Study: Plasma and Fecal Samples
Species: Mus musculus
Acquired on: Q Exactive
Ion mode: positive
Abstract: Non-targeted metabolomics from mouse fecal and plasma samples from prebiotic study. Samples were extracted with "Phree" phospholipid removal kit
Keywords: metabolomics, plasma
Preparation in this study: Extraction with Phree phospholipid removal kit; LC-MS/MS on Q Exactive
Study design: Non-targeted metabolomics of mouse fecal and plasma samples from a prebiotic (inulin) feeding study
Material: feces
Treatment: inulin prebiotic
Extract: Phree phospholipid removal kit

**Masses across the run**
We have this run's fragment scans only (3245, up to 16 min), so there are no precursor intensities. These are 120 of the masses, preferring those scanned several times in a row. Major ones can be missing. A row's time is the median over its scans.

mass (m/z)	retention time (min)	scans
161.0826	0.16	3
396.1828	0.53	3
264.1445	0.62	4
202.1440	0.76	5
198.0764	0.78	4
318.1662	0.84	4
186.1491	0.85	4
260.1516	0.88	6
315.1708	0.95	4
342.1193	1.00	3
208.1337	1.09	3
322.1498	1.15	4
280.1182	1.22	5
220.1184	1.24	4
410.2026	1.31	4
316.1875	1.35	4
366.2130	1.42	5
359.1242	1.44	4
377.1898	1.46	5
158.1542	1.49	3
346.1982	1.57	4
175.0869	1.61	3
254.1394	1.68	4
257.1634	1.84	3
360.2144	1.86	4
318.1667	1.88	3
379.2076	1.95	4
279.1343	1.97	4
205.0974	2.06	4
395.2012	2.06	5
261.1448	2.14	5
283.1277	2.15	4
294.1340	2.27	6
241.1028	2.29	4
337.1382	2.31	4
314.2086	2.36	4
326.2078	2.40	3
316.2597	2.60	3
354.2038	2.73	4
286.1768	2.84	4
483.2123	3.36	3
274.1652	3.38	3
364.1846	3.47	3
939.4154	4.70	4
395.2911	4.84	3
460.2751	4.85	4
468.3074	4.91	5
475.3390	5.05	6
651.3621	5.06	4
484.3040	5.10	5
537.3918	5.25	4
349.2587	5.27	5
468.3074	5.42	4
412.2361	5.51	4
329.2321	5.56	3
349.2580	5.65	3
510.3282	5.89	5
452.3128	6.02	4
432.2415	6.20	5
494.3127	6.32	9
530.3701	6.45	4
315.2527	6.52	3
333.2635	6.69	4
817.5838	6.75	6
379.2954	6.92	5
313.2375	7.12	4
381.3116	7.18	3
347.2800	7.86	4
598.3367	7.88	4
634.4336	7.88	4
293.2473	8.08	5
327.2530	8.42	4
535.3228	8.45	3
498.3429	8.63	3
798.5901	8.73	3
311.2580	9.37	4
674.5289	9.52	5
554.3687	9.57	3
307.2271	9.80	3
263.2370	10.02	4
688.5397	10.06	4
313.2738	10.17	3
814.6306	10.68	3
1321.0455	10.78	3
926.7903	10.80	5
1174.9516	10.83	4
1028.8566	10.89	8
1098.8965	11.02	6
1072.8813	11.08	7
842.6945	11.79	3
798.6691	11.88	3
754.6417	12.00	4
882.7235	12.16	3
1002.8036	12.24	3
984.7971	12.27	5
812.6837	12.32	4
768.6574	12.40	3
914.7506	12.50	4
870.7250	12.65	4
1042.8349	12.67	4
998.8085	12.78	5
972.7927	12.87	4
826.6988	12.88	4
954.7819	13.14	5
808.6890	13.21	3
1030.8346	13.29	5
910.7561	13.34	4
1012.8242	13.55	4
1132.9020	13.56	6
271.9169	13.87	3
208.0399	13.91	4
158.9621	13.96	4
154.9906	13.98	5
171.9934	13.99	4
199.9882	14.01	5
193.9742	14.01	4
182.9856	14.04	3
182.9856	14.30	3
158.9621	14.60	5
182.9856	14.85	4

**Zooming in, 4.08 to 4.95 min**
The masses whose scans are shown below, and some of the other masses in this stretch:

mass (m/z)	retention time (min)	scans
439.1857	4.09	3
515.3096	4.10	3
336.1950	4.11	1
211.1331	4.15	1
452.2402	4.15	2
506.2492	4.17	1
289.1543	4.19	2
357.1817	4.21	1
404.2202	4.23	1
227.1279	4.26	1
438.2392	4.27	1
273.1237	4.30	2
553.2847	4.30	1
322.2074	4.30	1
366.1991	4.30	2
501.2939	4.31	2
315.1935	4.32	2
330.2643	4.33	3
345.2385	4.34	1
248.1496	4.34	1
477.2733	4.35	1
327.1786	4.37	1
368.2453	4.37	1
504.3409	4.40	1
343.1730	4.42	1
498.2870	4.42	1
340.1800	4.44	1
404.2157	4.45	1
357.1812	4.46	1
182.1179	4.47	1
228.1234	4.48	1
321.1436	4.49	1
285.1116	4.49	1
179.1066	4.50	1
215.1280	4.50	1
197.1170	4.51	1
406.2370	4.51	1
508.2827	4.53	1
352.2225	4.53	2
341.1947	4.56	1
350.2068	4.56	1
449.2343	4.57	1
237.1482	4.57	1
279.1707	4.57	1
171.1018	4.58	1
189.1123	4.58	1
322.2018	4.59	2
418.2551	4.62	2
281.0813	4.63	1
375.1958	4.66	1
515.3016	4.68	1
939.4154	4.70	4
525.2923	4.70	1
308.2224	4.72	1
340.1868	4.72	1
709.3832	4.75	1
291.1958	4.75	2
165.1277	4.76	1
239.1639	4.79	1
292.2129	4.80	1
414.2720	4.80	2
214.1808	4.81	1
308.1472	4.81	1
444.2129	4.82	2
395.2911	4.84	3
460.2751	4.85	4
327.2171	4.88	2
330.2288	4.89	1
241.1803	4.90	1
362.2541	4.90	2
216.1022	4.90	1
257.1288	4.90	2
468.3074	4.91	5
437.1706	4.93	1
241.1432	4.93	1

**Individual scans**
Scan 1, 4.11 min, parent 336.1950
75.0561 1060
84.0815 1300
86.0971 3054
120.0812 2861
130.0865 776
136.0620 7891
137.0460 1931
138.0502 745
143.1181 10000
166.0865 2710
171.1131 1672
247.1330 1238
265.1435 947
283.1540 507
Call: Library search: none. No confident formula. Small ions: 143.1181 C7H15N2O+, 136.0620 C5H6N5+, 130.0865 C6H12NO2+, 120.0812 C8H10N+, 86.0971 C5H12N+, 84.0815 C5H10N+, 75.0561 C2H7N2O+. Often a marker: 136.0620 (protonated adenine), 120.0812 (phenylalanine immonium), 86.0971 (leucine or isoleucine immonium); isomers are possible.

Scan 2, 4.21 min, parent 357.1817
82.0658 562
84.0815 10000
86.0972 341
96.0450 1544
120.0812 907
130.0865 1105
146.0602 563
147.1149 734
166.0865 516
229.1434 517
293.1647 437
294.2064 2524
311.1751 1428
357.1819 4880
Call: Ion C20H25N2O4+, likely [M+H]+ of C20H24N2O4; structure open.
Assigned peaks: 357.1819 C20H25N2O4+ precursor | 311.1751 C19H23N2O2+ (loss of CH2O2) | 293.1647 C19H21N2O+ (loss of CH2O2 + H2O) | 229.1434 C12H21O4+ (loss of C8H4N2) | 166.0865 C9H12NO2+ (loss of C11H13NO2) | 146.0602 C9H8NO+ | 130.0865 C6H12NO2+ | 120.0812 C8H10N+ | 96.0450 C5H6NO+ | 84.0815 C5H10N+ | 82.0658 C5H8N+

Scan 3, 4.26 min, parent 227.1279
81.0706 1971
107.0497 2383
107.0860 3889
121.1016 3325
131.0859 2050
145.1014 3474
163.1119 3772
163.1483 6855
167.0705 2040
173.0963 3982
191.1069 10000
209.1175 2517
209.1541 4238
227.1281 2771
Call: Ion formula C12H19O4+; adduct and structure open.
Assigned peaks: 227.1281 C12H19O4+ precursor | 209.1175 C12H17O3+ (loss of H2O) | 191.1069 C12H15O2+ (loss of 2 H2O) | 173.0963 C12H13O+ (loss of 3 H2O) | 167.0705 C9H11O3+ (loss of C3H8O) | 163.1119 C11H15O+ (loss of CH2O2 + H2O) | 145.1014 C11H13+ | 131.0859 C10H11+ | 121.1016 C9H13+ (loss of C3H6O4) | 107.0860 C8H11+ (loss of C4H8O4) | 107.0497 C7H7O+ (loss of C5H12O3) | 81.0706 C6H9+ (loss of C6H10O4)

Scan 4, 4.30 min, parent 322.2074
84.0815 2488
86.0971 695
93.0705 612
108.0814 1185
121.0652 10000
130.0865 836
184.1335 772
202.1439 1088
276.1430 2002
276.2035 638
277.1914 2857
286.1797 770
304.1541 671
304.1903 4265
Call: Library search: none. No confident formula. Small ions: 121.0652 C8H9O+, 108.0814 C7H10N+, 93.0705 C7H9+, 86.0971 C5H12N+, 84.0815 C5H10N+. Often a marker: 84.0815 (lysine or pipecolate immonium); isomers are possible.

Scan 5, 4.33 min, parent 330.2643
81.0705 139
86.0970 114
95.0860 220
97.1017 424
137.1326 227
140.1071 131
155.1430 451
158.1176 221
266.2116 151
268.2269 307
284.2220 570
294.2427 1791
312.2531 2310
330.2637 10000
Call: Ion C18H36NO4+, likely [M+H]+ of C18H35NO4; structure open.
Assigned peaks: 330.2637 C18H36NO4+ precursor | 312.2531 C18H34NO3+ (loss of H2O) | 294.2427 C18H32NO2+ (loss of 2 H2O) | 284.2220 C16H30NO3+ (loss of C2H6O) | 268.2269 C16H30NO2+ (loss of C2H6O2) | 266.2116 C16H28NO2+ | 158.1176 C8H16NO2+ (loss of C10H20O2) | 155.1430 C10H19O+ (loss of C8H17NO3) | 140.1071 C8H14NO+ (loss of C10H22O3) | 137.1326 C10H17+ (loss of C8H19NO4) | 97.1017 C7H13+ | 95.0860 C7H11+ | 86.0970 C5H12N+ | 81.0705 C6H9+

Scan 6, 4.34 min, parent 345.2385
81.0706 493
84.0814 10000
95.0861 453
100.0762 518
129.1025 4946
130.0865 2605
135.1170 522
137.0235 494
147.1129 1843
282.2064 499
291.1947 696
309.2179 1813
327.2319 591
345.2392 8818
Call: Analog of 3-hydroxydecanoyl lysine (CCCCCCCC(O)CC(=O)NC(CCCCN)C(=O)O); mass difference +27.9949, +CO. (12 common, 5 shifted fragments) So [M+H]+ of C17H32N2O5. The scaffold is a hypothesis.
Assigned peaks: 345.2392 C17H33N2O5+ precursor | 309.2179 C17H29N2O3+ (loss of 2 H2O) | 282.2064 C16H28NO3+ (loss of CH5NO2) | 147.1129 C6H15N2O2+ (loss of C11H18O3) | 135.1170 C10H15+ | 130.0865 C6H12NO2+ | 129.1025 C6H13N2O+ | 95.0861 C7H11+ | 84.0814 C5H10N+ | 81.0706 C6H9+

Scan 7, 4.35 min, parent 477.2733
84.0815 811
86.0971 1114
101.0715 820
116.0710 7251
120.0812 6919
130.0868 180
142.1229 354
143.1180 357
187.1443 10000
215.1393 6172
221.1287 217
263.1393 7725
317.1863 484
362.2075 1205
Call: Ion C24H37N4O6+, likely [M+H]+ of C24H36N4O6; structure open. Likely class: Polypeptides.
Candidates for C24H36N4O6 [M+H]+, with the chance of each: CCC(C)C(NC(=O)C(N)C(C)O)C(=O)NC(Cc1ccccc1)C(=O)N1CCCC1C(=O)O (in silico): 13% | CC(C)CC(NC(=O)C(N)C(C)O)C(=O)NC(Cc1ccccc1)C(=O)N1CCCC1C(=O)O (in silico): 8% | something else: 79%
Assigned peaks: 362.2075 C19H28N3O4+ (loss of C5H9NO2) | 317.1863 C18H25N2O3+ (loss of C6H12N2O3) | 263.1393 C14H19N2O3+ | 215.1393 C10H19N2O3+ | 187.1443 C9H19N2O2+ | 120.0812 C8H10N+ | 116.0710 C5H10NO2+ | 101.0715 C4H9N2O+ | 86.0971 C5H12N+ | 84.0815 C5H10N+

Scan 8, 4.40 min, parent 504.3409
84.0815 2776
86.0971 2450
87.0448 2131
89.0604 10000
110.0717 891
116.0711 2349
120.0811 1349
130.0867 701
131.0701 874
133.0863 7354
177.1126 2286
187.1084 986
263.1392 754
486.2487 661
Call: Ion formula C22H50NO11+; adduct and structure open. Likely class: Organooxygen compounds.
Assigned peaks: 177.1126 C8H17O4+ | 133.0863 C6H13O3+ | 131.0701 C6H11O3+ | 89.0604 C4H9O2+ | 87.0448 C4H7O2+

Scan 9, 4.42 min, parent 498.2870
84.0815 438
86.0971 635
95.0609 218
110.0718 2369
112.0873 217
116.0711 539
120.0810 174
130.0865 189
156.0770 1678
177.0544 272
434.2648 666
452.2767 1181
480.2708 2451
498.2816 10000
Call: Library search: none. No confident formula. Small ions: 156.0770 C6H10N3O2+, 130.0865 C6H12NO2+, 120.0810 C8H10N+, 116.0711 C5H10NO2+, 95.0609 C5H7N2+, 86.0971 C5H12N+, 84.0815 C5H10N+. Often a marker: 86.0971 (leucine or isoleucine immonium), 84.0815 (lysine or pipecolate immonium); isomers are possible.

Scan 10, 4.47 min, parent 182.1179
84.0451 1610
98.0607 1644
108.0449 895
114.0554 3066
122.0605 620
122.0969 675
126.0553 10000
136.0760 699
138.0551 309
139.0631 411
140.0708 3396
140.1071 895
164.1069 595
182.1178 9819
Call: Ion formula C10H16NO2+; adduct and structure open.
Assigned peaks: 182.1178 C10H16NO2+ precursor | 164.1069 C10H14NO+ (loss of H2O) | 140.1071 C8H14NO+ (loss of C2H2O) | 140.0708 C7H10NO2+ (loss of C3H6) | 136.0760 C8H10NO+ (loss of C2H6O) | 126.0553 C6H8NO2+ (loss of C4H8) | 122.0969 C8H12N+ (loss of C2H4O2) | 122.0605 C7H8NO+ (loss of C3H8O) | 114.0554 C5H8NO2+ (loss of C5H8) | 108.0449 C6H6NO+ (loss of C4H10O) | 98.0607 C5H8NO+ (loss of C5H8O) | 84.0451 C4H6NO+ (loss of C6H10O)

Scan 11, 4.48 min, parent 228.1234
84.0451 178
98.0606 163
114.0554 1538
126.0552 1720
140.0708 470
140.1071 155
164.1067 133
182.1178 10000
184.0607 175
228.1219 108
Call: Ion C11H18NO4+, likely [M+H]+ of C11H17NO4; structure open. Likely class: Carboxylic acids and derivatives.
Candidates for C11H17NO4 [M+H]+, with the chance of each: 2-(2,6-dioxopiperidin-1-yl)-4-methylpentanoic acid, CC(C)CC(C(=O)O)N1C(=O)CCCC1=O: 15% | 2-(2,6-dioxopiperidin-1-yl)-3-methylpentanoic acid, CCC(C)C(C(=O)O)N1C(=O)CCCC1=O: 14% | 2-(2,6-dioxopiperidin-1-yl)hexanoic acid, CCCCC(C(=O)O)N1C(=O)CCCC1=O: 8% | something else: 63%
Assigned peaks: 228.1219 C11H18NO4+ precursor | 182.1178 C10H16NO2+ (loss of CH2O2) | 140.0708 C7H10NO2+ (loss of C4H8O2) | 126.0552 C6H8NO2+ (loss of C5H10O2) | 114.0554 C5H8NO2+ (loss of C6H10O2)

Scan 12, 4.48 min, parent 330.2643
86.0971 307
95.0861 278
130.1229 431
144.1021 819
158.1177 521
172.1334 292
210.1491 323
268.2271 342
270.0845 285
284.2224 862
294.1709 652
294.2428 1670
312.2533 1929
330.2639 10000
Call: Ion formula C18H36NO4+; adduct and structure open.
Assigned peaks: 330.2639 C18H36NO4+ precursor | 312.2533 C18H34NO3+ (loss of H2O) | 294.2428 C18H32NO2+ (loss of 2 H2O) | 284.2224 C16H30NO3+ (loss of C2H6O) | 268.2271 C16H30NO2+ (loss of C2H6O2) | 172.1334 C9H18NO2+ (loss of C9H18O2) | 158.1177 C8H16NO2+ (loss of C10H20O2) | 144.1021 C7H14NO2+ (loss of C11H22O2) | 130.1229 C7H16NO+ | 95.0861 C7H11+ | 86.0971 C5H12N+

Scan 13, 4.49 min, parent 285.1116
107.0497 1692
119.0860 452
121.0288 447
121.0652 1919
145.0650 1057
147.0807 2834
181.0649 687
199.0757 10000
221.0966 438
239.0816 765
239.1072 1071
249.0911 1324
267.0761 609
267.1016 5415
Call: Ion C17H17O4+, likely [M+H]+ of C17H16O4; structure open.
Assigned peaks: 267.1016 C17H15O3+ (loss of H2O) | 249.0911 C17H13O2+ (loss of 2 H2O) | 239.1072 C16H15O2+ (loss of CH2O2) | 221.0966 C16H13O+ (loss of CH2O2 + H2O) | 199.0757 C13H11O2+ (loss of C4H6O2) | 181.0649 C13H9O+ (loss of C4H8O3) | 147.0807 C10H11O+ (loss of C7H6O3) | 145.0650 C10H9O+ (loss of C7H8O3) | 121.0652 C8H9O+ (loss of C9H8O3) | 121.0288 C7H5O2+ (loss of C10H12O2) | 119.0860 C9H11+ (loss of C8H6O4) | 107.0497 C7H7O+ (loss of C10H10O3)

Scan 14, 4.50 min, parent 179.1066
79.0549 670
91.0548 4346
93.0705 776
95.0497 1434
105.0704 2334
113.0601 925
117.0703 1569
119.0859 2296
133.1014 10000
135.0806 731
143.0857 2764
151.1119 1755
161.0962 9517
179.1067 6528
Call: Ion formula C11H15O2+; adduct and structure open. Possibly formed in the source.
Assigned peaks: 179.1067 C11H15O2+ precursor | 161.0962 C11H13O+ (loss of H2O) | 151.1119 C10H15O+ (loss of CO) | 143.0857 C11H11+ (loss of 2 H2O) | 135.0806 C9H11O+ (loss of C2H4O) | 133.1014 C10H13+ (loss of CH2O2) | 119.0859 C9H11+ (loss of C2H4O2) | 117.0703 C9H9+ (loss of C2H6O2) | 113.0601 C6H9O2+ (loss of C5H6) | 105.0704 C8H9+ (loss of C3H6O2) | 95.0497 C6H7O+ (loss of C5H8O) | 93.0705 C7H9+ (loss of C4H6O2) | 91.0548 C7H7+ (loss of C4H8O2) | 79.0549 C6H7+ (loss of C5H8O2)

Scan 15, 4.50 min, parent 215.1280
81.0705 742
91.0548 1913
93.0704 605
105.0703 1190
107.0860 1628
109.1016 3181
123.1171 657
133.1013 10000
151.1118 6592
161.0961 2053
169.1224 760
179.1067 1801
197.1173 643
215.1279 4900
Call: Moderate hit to 2-Undecenedioic acid, C(=CC(=O)O)CCCCCCCC(=O)O; C11H18O4 as [M+H]+. The formula is firmer than the structure. In shorthand, FA 11:2;O2. Class: Lipids and lipid-like molecules > Fatty Acyls.
Assigned peaks: 215.1279 C11H19O4+ precursor | 151.1118 C10H15O+ (loss of CH2O2 + H2O) | 133.1013 C10H13+ | 123.1171 C9H15+ (loss of C2H4O4) | 109.1016 C8H13+ (loss of C3H6O4) | 107.0860 C8H11+ (loss of C3H8O4) | 105.0703 C8H9+ | 93.0704 C7H9+ (loss of C4H10O4) | 91.0548 C7H7+ | 81.0705 C6H9+ (loss of C5H10O4)

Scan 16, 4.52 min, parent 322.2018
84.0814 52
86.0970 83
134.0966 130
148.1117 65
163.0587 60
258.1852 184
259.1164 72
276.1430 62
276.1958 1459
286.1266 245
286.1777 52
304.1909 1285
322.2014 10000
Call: Ion formula C18H28NO4+; adduct and structure open.
Assigned peaks: 322.2014 C18H28NO4+ precursor | 304.1909 C18H26NO3+ (loss of H2O) | 276.1958 C17H26NO2+ (loss of CH2O2) | 258.1852 C17H24NO+ (loss of CH2O2 + H2O) | 148.1117 C10H14N+ (loss of C8H14O4) | 134.0966 C9H12N+ (loss of C9H16O4) | 86.0970 C5H12N+

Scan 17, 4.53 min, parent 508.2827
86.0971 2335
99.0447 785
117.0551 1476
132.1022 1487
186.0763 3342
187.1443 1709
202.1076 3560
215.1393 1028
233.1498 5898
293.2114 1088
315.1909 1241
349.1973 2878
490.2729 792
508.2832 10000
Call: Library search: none. No confident formula. Neutral losses: H2O to 490.2729. Small ions: 132.1022 C6H14NO2+, 117.0551 C5H9O3+, 99.0447 C5H7O2+, 86.0971 C5H12N+. Often a marker: 86.0971 (leucine or isoleucine immonium); isomers are possible.

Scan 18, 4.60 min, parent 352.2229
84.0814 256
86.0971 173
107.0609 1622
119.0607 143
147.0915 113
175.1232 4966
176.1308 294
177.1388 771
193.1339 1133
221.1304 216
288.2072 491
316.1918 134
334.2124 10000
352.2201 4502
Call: Ion C18H30N3O4+, likely [M+H]+ of C18H29N3O4; structure open. Likely class: Carboxylic acids and derivatives.
Assigned peaks: 352.2201 C18H30N3O4+ precursor | 334.2124 C18H28N3O3+ (loss of H2O) | 288.2072 C17H26N3O+ (loss of CH2O2 + H2O) | 193.1339 C11H17N2O+ (loss of C7H13NO3) | 177.1388 C11H17N2+ (loss of C7H13NO4) | 175.1232 C11H15N2+ (loss of C7H15NO4) | 107.0609 C6H7N2+

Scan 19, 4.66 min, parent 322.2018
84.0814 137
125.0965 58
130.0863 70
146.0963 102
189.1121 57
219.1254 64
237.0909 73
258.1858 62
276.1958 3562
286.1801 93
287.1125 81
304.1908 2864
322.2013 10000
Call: Ion formula C18H28NO4+; adduct and structure open.
Assigned peaks: 322.2013 C18H28NO4+ precursor | 304.1908 C18H26NO3+ (loss of H2O) | 276.1958 C17H26NO2+ (loss of CH2O2)

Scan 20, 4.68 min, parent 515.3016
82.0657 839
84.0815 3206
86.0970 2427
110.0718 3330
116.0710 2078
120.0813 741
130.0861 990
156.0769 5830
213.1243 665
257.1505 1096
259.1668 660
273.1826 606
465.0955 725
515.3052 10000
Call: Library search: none. No confident formula. Small ions: 156.0769 C6H10N3O2+, 120.0813 C8H10N+, 116.0710 C5H10NO2+, 86.0970 C5H12N+, 84.0815 C5H10N+, 82.0657 C5H8N+. Often a marker: 86.0970 (leucine or isoleucine immonium), 84.0815 (lysine or pipecolate immonium); isomers are possible.

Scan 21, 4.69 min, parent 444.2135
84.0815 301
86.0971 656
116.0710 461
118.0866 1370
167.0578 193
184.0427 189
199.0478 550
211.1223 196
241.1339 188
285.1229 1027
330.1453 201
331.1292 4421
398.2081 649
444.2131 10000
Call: Formula only (level 4): C23H29N3O6, [M+H]+.
Assigned peaks: 444.2131 C23H30N3O6+ precursor | 398.2081 C22H28N3O4+ (loss of CH2O2) | 331.1292 C17H19N2O5+ (loss of C6H11NO) | 330.1453 C17H20N3O4+ (loss of C6H10O2) | 285.1229 C16H17N2O3+ (loss of C7H13NO3) | 241.1339 C15H17N2O+ | 199.0478 C8H9NO5+• | 118.0866 C5H12NO2+ | 116.0710 C5H10NO2+ | 86.0971 C5H12N+ | 84.0815 C5H10N+

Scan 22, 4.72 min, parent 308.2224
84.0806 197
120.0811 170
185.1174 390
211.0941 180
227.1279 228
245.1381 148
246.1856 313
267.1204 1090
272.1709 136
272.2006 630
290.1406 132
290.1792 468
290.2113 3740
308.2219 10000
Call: Ion formula probably C18H30NO3+. This ion alone may not settle the call.
Assigned peaks: 308.2219 C18H30NO3+ precursor | 290.2113 C18H28NO2+ (loss of H2O) | 272.2006 C18H26NO+ (loss of 2 H2O) | 246.1856 C16H24NO+ (loss of C2H6O2) | 185.1174 C10H17O3+ (loss of C8H13N) | 120.0811 C8H10N+ (loss of C10H20O3) | 84.0806 C5H10N+

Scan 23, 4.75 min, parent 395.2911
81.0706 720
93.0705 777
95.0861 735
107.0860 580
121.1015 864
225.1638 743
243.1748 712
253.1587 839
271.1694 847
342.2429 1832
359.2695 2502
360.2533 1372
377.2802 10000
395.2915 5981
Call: Ion C22H39N2O4+, likely [M+H]+ of C22H38N2O4; structure open.
Assigned peaks: 395.2915 C22H39N2O4+ precursor | 377.2802 C22H37N2O3+ (loss of H2O) | 360.2533 C22H34NO3+ (loss of H2O + NH3) | 359.2695 C22H35N2O2+ (loss of 2 H2O) | 342.2429 C22H32NO2+ (loss of 2 H2O + NH3) | 121.1015 C9H13+ | 107.0860 C8H11+ | 95.0861 C7H11+ | 93.0705 C7H9+ | 81.0706 C6H9+

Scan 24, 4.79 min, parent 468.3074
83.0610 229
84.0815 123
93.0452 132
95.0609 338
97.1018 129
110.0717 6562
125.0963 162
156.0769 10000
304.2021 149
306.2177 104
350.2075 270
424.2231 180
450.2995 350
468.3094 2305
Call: Ion C24H42N3O6+, likely [M+H]+ of C24H41N3O6; structure open. Likely class: Carboxylic acids and derivatives.
Assigned peaks: 468.3094 C24H42N3O6+ precursor | 156.0769 C6H10N3O2+ | 110.0717 C5H8N3+

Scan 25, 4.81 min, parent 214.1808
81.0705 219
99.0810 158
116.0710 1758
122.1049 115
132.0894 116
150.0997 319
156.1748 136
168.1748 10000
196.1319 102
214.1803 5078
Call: Ion C12H24NO2+, likely [M+H]+ of C12H23NO2; structure open. Likely class: Carboxylic acids and derivatives.
Candidates for C12H23NO2 [M+H]+, with the chance of each: 1-(3-methylbutylamino)cyclohexane-1-carboxylic acid, CC(C)CCNC1(C(=O)O)CCCCC1: 9% | 1-heptan-2-ylpyrrolidine-2-carboxylic acid, CCCCCC(C)N1CCCC1C(=O)O: 5% | CCC=CCCCNC(C(=O)O)C(C)C: 5% | something else: 81%
Assigned peaks: 214.1803 C12H24NO2+ precursor | 168.1748 C11H22N+ (loss of CH2O2) | 116.0710 C5H10NO2+ (loss of C7H14)

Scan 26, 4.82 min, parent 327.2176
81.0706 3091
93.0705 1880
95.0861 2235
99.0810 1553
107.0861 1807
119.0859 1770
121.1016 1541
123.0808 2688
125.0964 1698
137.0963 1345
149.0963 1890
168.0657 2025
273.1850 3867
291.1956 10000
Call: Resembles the [M+H-H2O]+ spectrum of FA 18:2;O3 (m/z 311.2217); the precursor differs by +O. 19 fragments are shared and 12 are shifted. That gives C18H31O5+. The formula is firmer than the structure.
Assigned peaks: 291.1956 C18H27O3+ (loss of 2 H2O) | 273.1850 C18H25O2+ (loss of 3 H2O) | 149.0963 C10H13O+ (loss of C8H18O4) | 137.0963 C9H13O+ (loss of C9H18O4) | 125.0964 C8H13O+ | 123.0808 C8H11O+ | 121.1016 C9H13+ | 119.0859 C9H11+ | 107.0861 C8H11+ | 99.0810 C6H11O+ | 95.0861 C7H11+ | 93.0705 C7H9+ | 81.0706 C6H9+

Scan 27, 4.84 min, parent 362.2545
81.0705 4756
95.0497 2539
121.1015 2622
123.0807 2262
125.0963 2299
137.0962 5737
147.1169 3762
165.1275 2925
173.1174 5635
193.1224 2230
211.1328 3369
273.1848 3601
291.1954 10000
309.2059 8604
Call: Ion formula C18H36NO6+; adduct and structure open.
Assigned peaks: 309.2059 C18H29O4+ (loss of 2 H2O + NH3) | 291.1954 C18H27O3+ | 273.1848 C18H25O2+ | 193.1224 C12H17O2+ | 173.1174 C9H17O3+ (loss of C9H19NO3) | 165.1275 C11H17O+ | 147.1169 C11H15+ | 137.0962 C9H13O+ | 125.0963 C8H13O+ | 123.0807 C8H11O+ | 121.1015 C9H13+ | 95.0497 C6H7O+ | 81.0705 C6H9+

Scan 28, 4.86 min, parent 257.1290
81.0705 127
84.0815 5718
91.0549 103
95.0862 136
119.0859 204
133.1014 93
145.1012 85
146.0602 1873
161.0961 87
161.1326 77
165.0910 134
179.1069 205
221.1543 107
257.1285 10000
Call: Ion formula C15H17N2O2+; adduct and structure open.
Assigned peaks: 257.1285 C15H17N2O2+ precursor | 146.0602 C9H8NO+ (loss of C6H9NO) | 84.0815 C5H10N+ (loss of C10H7NO2)

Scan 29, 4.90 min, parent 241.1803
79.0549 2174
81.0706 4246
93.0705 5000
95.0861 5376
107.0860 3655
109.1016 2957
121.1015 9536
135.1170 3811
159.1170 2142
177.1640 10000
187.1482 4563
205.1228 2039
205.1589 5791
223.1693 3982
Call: Ion formula C14H25O3+; adduct and structure open.
Assigned peaks: 223.1693 C14H23O2+ (loss of H2O) | 205.1589 C14H21O+ (loss of 2 H2O) | 187.1482 C14H19+ (loss of 3 H2O) | 177.1640 C13H21+ (loss of CH2O2 + H2O) | 159.1170 C12H15+ | 135.1170 C10H15+ (loss of C4H10O3) | 121.1015 C9H13+ (loss of C5H12O3) | 109.1016 C8H13+ (loss of C6H12O3) | 107.0860 C8H11+ (loss of C6H14O3) | 95.0861 C7H11+ (loss of C7H14O3) | 93.0705 C7H9+ (loss of C7H16O3) | 81.0706 C6H9+ (loss of C8H16O3) | 79.0549 C6H7+ (loss of C8H18O3)

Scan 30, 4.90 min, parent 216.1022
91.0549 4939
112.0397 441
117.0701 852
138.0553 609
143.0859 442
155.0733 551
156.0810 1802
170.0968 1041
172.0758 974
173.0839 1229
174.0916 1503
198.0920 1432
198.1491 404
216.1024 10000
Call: Ion formula C13H14NO2+; adduct and structure open.
Assigned peaks: 216.1024 C13H14NO2+ precursor | 198.0920 C13H12NO+ (loss of H2O) | 174.0916 C11H12NO+ (loss of C2H2O) | 173.0839 C11H11NO+• | 172.0758 C11H10NO+ (loss of C2H4O) | 170.0968 C12H12N+ (loss of CH2O2) | 156.0810 C11H10N+ (loss of C2H4O2) | 155.0733 C11H9N+• | 143.0859 C11H11+ (loss of C2H3NO2) | 138.0553 C7H8NO2+ (loss of C6H6) | 117.0701 C9H9+ (loss of C4H5NO2) | 112.0397 C5H6NO2+ (loss of C8H8) | 91.0549 C7H7+ (loss of C6H7NO2)

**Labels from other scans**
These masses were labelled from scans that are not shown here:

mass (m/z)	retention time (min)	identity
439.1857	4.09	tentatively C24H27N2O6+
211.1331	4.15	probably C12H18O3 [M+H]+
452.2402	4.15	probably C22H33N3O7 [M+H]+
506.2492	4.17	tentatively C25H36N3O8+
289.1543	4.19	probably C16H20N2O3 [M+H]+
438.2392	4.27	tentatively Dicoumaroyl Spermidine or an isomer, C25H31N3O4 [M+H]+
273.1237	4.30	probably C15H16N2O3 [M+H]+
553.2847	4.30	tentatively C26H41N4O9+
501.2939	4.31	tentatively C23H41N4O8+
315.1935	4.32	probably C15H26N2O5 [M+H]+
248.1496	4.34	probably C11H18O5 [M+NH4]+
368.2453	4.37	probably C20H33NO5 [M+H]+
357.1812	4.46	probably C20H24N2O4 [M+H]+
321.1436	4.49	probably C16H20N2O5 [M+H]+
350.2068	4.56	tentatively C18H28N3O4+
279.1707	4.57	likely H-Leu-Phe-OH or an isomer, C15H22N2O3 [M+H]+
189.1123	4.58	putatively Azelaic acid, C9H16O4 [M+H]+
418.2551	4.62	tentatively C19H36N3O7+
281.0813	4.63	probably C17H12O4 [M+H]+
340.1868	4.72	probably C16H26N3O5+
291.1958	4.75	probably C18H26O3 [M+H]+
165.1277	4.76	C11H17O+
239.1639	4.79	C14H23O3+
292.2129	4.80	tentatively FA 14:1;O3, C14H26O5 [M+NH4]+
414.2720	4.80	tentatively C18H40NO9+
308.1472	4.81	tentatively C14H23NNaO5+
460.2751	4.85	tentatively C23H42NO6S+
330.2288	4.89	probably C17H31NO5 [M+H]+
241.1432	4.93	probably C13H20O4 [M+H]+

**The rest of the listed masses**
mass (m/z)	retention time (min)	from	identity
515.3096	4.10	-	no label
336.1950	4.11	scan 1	no label
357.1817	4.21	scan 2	probably C20H24N2O4 [M+H]+
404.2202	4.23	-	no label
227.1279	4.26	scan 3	C12H19O4+
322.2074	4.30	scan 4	no label
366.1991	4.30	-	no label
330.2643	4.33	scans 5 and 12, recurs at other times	probably C18H35NO4 [M+H]+ (perhaps background, or a peak's tail)
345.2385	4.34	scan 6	probably C17H32N2O5 [M+H]+
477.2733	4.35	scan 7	probably C24H36N4O6 [M+H]+
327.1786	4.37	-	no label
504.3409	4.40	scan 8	C22H50NO11+
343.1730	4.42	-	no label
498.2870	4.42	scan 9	no label
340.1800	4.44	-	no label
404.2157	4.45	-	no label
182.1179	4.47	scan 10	C10H16NO2+
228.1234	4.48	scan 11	probably C11H17NO4 [M+H]+
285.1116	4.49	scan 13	probably C17H16O4 [M+H]+
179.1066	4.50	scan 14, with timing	probably [M+H-2H2O]+ of the molecule that gives 215.1280 (tentatively 2-Undecenedioic acid or an isomer)
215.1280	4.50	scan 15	tentatively 2-Undecenedioic acid or an isomer, C11H18O4 [M+H]+
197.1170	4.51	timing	probably [M+H-H2O]+ of the molecule that gives 215.1280 (tentatively 2-Undecenedioic acid or an isomer)
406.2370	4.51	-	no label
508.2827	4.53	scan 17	no label
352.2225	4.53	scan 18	probably C18H29N3O4 [M+H]+
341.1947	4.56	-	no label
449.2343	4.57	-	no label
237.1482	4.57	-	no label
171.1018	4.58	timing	probably [M+H-H2O]+ of the molecule that gives 189.1123 (putatively Azelaic acid)
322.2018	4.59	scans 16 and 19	C18H28NO4+
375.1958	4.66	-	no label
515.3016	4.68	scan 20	no label
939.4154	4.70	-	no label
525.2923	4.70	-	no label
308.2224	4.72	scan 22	tentatively C18H30NO3+
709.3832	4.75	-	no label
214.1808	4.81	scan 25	probably C12H23NO2 [M+H]+
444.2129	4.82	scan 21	probably C23H29N3O6 [M+H]+
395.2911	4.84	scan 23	probably C22H38N2O4 [M+H]+
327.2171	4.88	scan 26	C18H31O5+
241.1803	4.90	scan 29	C14H25O3+
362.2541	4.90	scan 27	C18H36NO6+
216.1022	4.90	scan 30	C13H14NO2+
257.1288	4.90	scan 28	C15H17N2O2+
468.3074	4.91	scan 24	probably C24H41N3O6 [M+H]+
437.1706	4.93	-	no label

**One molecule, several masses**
- At 4.50 min, 3 masses probably come from one molecule, tentatively 2-Undecenedioic acid or an isomer (C11H18O4): 215.1280 [M+H]+, 197.1170 [M+H-H2O]+ and 179.1066 [M+H-2H2O]+.
- At 4.58 min, 2 masses probably come from one molecule, putatively Azelaic acid (C9H16O4): 189.1123 [M+H]+ and 171.1018 [M+H-H2O]+.